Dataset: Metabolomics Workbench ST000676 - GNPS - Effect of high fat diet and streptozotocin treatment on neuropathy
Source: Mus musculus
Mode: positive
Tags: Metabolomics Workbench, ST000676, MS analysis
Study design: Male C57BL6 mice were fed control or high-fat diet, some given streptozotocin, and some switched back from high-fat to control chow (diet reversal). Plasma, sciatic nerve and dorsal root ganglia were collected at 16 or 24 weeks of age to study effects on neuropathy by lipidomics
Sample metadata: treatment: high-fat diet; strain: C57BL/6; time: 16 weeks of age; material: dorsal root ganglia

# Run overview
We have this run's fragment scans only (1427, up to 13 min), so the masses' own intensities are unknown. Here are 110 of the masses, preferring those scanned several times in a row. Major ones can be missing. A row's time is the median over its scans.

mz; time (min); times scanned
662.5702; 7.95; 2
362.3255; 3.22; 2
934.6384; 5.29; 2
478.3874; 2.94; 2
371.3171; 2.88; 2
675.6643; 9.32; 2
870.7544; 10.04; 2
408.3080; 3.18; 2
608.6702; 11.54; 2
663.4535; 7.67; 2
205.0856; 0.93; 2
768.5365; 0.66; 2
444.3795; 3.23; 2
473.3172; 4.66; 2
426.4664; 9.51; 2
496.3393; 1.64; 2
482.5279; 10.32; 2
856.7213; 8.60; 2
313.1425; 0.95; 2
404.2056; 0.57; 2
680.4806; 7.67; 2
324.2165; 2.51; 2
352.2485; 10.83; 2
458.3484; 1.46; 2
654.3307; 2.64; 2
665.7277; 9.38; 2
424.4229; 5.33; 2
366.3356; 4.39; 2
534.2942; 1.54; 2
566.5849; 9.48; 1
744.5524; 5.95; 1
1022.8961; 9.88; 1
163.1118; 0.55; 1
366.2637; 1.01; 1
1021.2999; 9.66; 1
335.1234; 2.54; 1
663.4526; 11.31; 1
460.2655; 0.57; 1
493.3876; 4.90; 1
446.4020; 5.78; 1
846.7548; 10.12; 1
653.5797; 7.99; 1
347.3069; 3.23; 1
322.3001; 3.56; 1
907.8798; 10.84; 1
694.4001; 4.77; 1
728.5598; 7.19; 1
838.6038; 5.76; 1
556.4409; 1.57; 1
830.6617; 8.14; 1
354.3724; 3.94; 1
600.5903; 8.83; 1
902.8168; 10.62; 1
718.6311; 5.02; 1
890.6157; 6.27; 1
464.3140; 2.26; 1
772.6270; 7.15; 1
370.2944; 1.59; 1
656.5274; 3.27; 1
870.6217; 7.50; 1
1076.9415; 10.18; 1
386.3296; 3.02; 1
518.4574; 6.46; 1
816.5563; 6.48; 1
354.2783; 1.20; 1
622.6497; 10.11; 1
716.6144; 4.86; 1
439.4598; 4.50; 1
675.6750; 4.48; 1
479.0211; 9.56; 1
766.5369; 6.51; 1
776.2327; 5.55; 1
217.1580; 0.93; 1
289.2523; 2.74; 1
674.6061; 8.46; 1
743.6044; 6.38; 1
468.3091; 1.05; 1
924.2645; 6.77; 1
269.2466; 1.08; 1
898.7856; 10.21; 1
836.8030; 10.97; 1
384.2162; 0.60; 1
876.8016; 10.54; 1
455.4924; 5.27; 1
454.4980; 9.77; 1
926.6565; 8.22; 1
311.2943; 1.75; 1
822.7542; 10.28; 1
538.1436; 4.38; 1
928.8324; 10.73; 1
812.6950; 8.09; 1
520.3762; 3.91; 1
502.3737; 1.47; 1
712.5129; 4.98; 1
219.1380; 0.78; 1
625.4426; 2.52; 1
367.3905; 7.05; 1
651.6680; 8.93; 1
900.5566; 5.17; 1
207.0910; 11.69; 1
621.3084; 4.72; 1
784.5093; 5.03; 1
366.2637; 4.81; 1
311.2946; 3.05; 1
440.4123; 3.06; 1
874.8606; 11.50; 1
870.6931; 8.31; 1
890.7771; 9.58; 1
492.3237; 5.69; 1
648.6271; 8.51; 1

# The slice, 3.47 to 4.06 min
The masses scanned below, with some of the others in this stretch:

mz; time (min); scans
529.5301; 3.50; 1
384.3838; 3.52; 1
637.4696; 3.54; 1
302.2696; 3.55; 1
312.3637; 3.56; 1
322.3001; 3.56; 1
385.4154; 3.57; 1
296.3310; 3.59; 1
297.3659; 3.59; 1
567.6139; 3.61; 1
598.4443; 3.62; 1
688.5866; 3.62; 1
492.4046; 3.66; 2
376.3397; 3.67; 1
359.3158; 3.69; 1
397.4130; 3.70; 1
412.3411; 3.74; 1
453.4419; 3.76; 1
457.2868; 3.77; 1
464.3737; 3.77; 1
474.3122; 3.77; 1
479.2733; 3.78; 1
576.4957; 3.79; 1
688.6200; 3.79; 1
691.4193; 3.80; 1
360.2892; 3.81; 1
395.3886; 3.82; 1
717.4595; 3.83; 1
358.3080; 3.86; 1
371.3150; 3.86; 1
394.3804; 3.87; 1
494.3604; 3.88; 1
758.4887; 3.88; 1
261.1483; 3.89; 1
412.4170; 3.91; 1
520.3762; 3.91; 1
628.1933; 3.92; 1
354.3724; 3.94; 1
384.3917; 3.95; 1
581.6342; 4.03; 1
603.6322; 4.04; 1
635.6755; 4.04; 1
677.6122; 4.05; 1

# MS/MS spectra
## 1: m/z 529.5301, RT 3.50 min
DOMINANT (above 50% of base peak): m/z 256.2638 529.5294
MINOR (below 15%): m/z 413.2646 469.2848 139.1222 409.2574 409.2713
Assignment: Tentative formulas, best first: C32H69N2O3+ 0.64. Top candidate: [M+H]+ of C32H68N2O3. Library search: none.

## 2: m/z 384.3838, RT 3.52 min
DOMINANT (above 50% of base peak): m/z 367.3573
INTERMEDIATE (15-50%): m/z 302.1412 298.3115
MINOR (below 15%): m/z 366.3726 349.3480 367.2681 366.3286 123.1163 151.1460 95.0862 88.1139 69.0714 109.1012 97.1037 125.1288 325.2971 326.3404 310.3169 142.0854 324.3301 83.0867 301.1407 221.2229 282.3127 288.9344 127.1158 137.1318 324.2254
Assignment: Best ion formula, uncertain: C24H50NO2+. This scan alone may not settle the call. Estimated probability 0.77.
Candidates for C24H49NO2 [M+H]+, with the chance of each: NAE 22:0, CCCCCCCCCCCCCCCCCCCCCC(=O)NCCO (0.11); 24-hydroxytetracosanamide, NC(=O)CCCCCCCCCCCCCCCCCCCCCCCO (0.04); none of these (0.85)
Peak assignments: 95.0862: C7H11+; 123.1163: C9H15+; 298.3115: C19H40NO+; 349.3480: C24H45O+; 366.3726: C24H48NO+; 367.3573: C24H47O2+

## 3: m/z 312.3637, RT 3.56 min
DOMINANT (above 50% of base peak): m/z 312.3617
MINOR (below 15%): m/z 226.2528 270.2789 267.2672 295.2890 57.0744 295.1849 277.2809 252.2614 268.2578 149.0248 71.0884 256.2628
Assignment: Best ion formula, uncertain: C21H46N+.

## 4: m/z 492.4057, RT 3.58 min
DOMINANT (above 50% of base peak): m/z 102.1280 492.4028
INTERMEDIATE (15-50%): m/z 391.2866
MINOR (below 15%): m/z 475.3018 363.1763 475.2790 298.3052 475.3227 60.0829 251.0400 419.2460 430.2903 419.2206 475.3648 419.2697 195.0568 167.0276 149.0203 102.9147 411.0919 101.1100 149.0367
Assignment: Best ion formula, uncertain: C30H54NO4+. This scan alone may not settle the call. Estimated probability 0.72.
Peak assignments: 102.1280: C6H16N+; 391.2866: C24H39O4+; 492.4028: C30H54NO4+ precursor

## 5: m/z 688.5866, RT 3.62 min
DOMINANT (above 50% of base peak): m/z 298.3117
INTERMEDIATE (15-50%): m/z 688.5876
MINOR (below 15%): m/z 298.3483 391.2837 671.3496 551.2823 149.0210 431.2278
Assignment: Tentative formulas, best first: C43H78NO5+ 0.83. Under C43H78NO5+: assigned product ions: 391.2837 C24H39O4+, 298.3483 C20H44N+, 298.3117 C19H40NO+. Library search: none.

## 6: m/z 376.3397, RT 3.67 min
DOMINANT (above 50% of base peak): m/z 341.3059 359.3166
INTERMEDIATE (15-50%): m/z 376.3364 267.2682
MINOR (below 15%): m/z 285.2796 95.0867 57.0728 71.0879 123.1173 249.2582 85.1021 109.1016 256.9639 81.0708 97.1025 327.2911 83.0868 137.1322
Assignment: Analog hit: MG 16:0 | [M+NH4]+ | delta +28.0313 | +C2H4. Ion C21H46NO4+, neutral C21H42O4. The scaffold is a hypothesis.
Peak assignments: 81.0708: C6H9+; 85.1021: C6H13+; 109.1016: C8H13+; 123.1173: C9H15+; 137.1322: C10H17+; 249.2582: C18H33+; 267.2682: C18H35O+; 285.2796: C18H37O2+; 341.3059: C21H41O3+; 359.3166: C21H43O4+

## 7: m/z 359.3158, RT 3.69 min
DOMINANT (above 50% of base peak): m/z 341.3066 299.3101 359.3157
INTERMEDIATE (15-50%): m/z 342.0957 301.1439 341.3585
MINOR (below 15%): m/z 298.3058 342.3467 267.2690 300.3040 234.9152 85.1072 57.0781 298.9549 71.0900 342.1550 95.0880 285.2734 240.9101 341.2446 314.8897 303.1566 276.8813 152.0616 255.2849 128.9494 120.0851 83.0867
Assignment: Appears at about the same time as scan 6, and the two masses fit one molecule, C21H42O4, as [M+NH4]+ there and [M+H]+ here. The ion is then C21H43O4+.

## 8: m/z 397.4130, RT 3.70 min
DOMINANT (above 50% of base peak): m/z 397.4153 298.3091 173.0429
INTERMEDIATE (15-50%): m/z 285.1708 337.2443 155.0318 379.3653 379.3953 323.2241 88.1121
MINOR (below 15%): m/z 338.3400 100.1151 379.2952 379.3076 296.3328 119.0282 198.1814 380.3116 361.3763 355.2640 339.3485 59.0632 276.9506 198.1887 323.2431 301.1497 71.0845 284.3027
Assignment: Losses from the precursor: C3H9N to 338.3400. Small ions: 88.1121 C5H14N+. Formula: undetermined. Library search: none.

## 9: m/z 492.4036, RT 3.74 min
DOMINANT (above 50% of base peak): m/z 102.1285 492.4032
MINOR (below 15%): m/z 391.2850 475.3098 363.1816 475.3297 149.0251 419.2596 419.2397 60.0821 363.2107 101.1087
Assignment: Best ion formula, uncertain: C30H54NO4+. This scan alone may not settle the call. Estimated probability 0.76.
Peak assignments: 391.2850: C24H39O4+; 492.4032: C30H54NO4+ precursor

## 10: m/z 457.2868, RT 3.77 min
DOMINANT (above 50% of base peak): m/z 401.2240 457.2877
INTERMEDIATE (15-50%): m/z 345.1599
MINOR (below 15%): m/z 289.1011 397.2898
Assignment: C28H42O3P+; most likely C28H41O3P as [M+H]+. No structure assigned. Estimated probability 0.71.
Candidates for C28H41O3P [M+H]+, with the chance of each: CC(C)(C)c1cc(C(C)(C)C)c2op(O)oc3c(C(C)(C)C)cc(C(C)(C)C)cc3c2c1 (0.27); none of these (0.73)
Peak assignments: 345.1599: C20H26O3P+; 401.2240: C24H34O3P+; 457.2877: C28H42O3P+ precursor

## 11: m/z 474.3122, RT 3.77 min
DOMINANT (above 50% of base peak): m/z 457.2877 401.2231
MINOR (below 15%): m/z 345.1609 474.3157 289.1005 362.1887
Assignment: Elutes with scan 10, and the two masses fit one molecule, C28H41O3P, as [M+H]+ there and [M+NH4]+ here. That would make the ion C28H45NO3P+.
Peak assignments: 289.1005: C16H18O3P+; 345.1609: C20H26O3P+; 401.2231: C24H34O3P+; 457.2877: C28H42O3P+; 474.3157: C28H45NO3P+ precursor

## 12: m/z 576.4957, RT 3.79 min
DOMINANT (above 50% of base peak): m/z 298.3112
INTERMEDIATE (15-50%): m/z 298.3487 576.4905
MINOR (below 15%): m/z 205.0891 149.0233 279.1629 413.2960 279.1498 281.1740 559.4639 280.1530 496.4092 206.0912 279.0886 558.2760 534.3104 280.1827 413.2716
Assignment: Best ion formula, uncertain: C36H66NO4+. This scan alone may not settle the call. Estimated probability 0.76.
Peak assignments: 149.0233: C8H5O3+; 298.3112: C19H40NO+; 298.3487: C20H44N+

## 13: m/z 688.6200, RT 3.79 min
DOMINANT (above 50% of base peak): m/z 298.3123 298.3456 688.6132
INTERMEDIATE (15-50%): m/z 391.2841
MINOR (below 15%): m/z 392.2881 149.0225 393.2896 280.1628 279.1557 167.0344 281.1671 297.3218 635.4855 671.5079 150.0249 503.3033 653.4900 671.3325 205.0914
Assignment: Tentative formulas, best first: C44H82NO4+ 0.16. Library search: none.

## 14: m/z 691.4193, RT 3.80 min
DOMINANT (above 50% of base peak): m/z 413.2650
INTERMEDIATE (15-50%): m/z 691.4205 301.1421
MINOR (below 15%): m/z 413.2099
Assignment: Best ion formula, uncertain: C40H60NaO8+. Estimated probability 0.72.
Peak assignments: 413.2650: C24H38NaO4+; 691.4205: C40H60NaO8+ precursor

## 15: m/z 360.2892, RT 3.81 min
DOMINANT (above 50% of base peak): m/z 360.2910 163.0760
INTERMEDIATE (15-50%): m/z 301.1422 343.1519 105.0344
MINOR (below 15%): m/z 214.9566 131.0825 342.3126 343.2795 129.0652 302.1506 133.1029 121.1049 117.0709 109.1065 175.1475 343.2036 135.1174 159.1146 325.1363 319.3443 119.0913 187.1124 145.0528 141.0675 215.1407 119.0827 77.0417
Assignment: Best ion formula, uncertain: C23H38NO2+. Estimated probability 0.80.
Peak assignments: 105.0344: C7H5O+; 117.0709: C9H9+; 135.1174: C10H15+; 163.0760: C10H11O2+; 175.1475: C13H19+; 187.1124: C13H15O+; 360.2910: C23H38NO2+ precursor

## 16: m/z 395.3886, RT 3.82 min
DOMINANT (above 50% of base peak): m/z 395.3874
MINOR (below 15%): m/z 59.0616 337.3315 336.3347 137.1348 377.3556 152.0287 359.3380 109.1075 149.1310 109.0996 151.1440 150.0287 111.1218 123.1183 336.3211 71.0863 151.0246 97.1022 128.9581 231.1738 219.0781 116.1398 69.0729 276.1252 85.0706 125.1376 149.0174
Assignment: Best ion formula, uncertain: C26H51O2+. This scan alone may not settle the call.

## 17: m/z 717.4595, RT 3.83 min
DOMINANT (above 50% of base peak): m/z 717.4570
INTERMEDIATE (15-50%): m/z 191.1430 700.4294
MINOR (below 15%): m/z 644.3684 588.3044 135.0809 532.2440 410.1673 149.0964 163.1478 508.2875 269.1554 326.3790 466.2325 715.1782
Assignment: [M+NH4]+ of C42H57N3O6; best candidate, uncertain: Antioxidant TH-1790, Cc1cc(C(C)(C)C)c(O)c(C)c1Cn1c(=O)n(Cc2c(C)cc(C(C)(C)C)c(O)c2C)c(=O)n(Cc2c(C)cc(C(C)(C)C)c(O)c2C)c1=O. Estimated probability 0.65. Likely class: Benzene and substituted derivatives.
Candidates for C42H57N3O6 [M+NH4]+, with the chance of each: Antioxidant TH-1790, Cc1cc(C(C)(C)C)c(O)c(C)c1Cn1c(=O)n(Cc2c(C)cc(C(C)(C)C)c(O)c2C)c(=O)n(Cc2c(C)cc(C(C)(C)C)c(O)c2C)c1=O (0.65); none of these (0.35)
Peak assignments: 135.0809: C9H11O+; 149.0964: C10H13O+; 191.1430: C13H19O+; 532.2440: C30H34N3O6+; 588.3044: C34H42N3O6+; 644.3684: C38H50N3O6+; 700.4294: C42H58N3O6+; 717.4570: C42H61N4O6+ precursor

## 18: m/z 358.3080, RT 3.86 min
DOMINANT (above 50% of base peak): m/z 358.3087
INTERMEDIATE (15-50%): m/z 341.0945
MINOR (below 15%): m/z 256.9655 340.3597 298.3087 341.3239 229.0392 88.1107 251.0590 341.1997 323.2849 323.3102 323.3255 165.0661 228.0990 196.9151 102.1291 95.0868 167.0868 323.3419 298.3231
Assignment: Best ion formula, uncertain: C22H41NNaO+. This ion alone may not settle the call.

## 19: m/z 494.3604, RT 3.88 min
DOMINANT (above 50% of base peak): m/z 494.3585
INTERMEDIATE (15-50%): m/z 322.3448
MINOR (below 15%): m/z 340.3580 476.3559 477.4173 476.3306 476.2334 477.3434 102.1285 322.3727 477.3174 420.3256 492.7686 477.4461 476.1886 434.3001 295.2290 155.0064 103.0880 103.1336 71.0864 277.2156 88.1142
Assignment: Ion formula C25H53NO6P+; adduct and structure open. This scan alone may not settle the call.

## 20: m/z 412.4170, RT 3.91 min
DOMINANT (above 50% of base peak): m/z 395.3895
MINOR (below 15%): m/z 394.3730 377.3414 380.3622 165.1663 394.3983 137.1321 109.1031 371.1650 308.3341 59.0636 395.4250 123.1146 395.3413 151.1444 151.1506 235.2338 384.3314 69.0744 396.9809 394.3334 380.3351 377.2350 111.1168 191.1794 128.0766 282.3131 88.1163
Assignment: Best ion formula, uncertain: C26H54NO2+. This scan alone may not settle the call. Estimated probability 0.82.
Peak assignments: 137.1321: C10H17+; 395.3895: C26H51O2+

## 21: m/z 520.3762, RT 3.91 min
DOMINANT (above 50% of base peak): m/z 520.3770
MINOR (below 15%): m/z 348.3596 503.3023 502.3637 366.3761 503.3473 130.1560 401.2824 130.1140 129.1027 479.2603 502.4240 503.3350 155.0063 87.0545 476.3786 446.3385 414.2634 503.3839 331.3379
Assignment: Best ion formula, uncertain: C27H55NO6P+.

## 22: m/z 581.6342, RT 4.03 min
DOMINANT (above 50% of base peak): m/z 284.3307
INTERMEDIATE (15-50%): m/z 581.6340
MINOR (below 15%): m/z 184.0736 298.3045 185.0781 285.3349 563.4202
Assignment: Tentative formulas, best first: C38H81N2O+ 0.28. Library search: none.

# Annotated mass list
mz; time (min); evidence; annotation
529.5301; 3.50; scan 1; unlabelled
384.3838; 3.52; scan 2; tentatively C24H50NO2+
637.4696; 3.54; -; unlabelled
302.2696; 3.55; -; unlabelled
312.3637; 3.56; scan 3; tentatively C21H46N+
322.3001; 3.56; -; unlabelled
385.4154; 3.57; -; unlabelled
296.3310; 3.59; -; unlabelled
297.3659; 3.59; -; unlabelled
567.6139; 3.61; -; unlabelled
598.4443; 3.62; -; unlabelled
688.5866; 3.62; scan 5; unlabelled
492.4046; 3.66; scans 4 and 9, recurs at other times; tentatively C30H54NO4+ (perhaps background, or a peak's tail)
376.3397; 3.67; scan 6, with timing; probably [M+NH4]+ of the molecule that gives 359.3158 (C21H42O4)
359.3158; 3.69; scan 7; probably C21H42O4 [M+H]+
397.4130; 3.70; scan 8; unlabelled
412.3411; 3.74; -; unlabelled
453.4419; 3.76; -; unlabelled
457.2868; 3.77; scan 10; probably C28H41O3P [M+H]+
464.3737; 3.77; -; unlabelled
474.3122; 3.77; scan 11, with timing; probably [M+NH4]+ of the molecule that gives 457.2868 (C28H41O3P)
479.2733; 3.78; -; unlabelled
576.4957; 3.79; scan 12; tentatively C36H66NO4+
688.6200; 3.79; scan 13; unlabelled
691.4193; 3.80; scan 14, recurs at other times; tentatively C40H60NaO8+ (perhaps background, or a peak's tail)
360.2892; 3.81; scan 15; tentatively C23H38NO2+
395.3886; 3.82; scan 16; tentatively C26H51O2+
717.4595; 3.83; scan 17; tentatively Antioxidant TH-1790, C42H57N3O6 [M+NH4]+, usually a lab contaminant
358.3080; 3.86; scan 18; tentatively C22H41NNaO+
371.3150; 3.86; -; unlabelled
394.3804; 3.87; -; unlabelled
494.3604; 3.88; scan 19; probably C25H53NO6P+
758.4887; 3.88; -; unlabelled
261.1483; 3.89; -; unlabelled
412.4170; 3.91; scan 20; tentatively C26H54NO2+
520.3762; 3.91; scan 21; tentatively C27H55NO6P+
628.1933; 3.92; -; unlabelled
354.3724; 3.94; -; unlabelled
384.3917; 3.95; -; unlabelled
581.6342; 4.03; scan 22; unlabelled
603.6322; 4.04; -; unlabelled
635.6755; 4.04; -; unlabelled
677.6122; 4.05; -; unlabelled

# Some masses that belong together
- At 3.69 min, 2 masses probably come from one molecule, C21H42O4: 359.3158 [M+H]+ and 376.3397 [M+NH4]+.
- At 3.77 min, 2 masses probably come from one molecule, C28H41O3P: 457.2868 [M+H]+ and 474.3122 [M+NH4]+.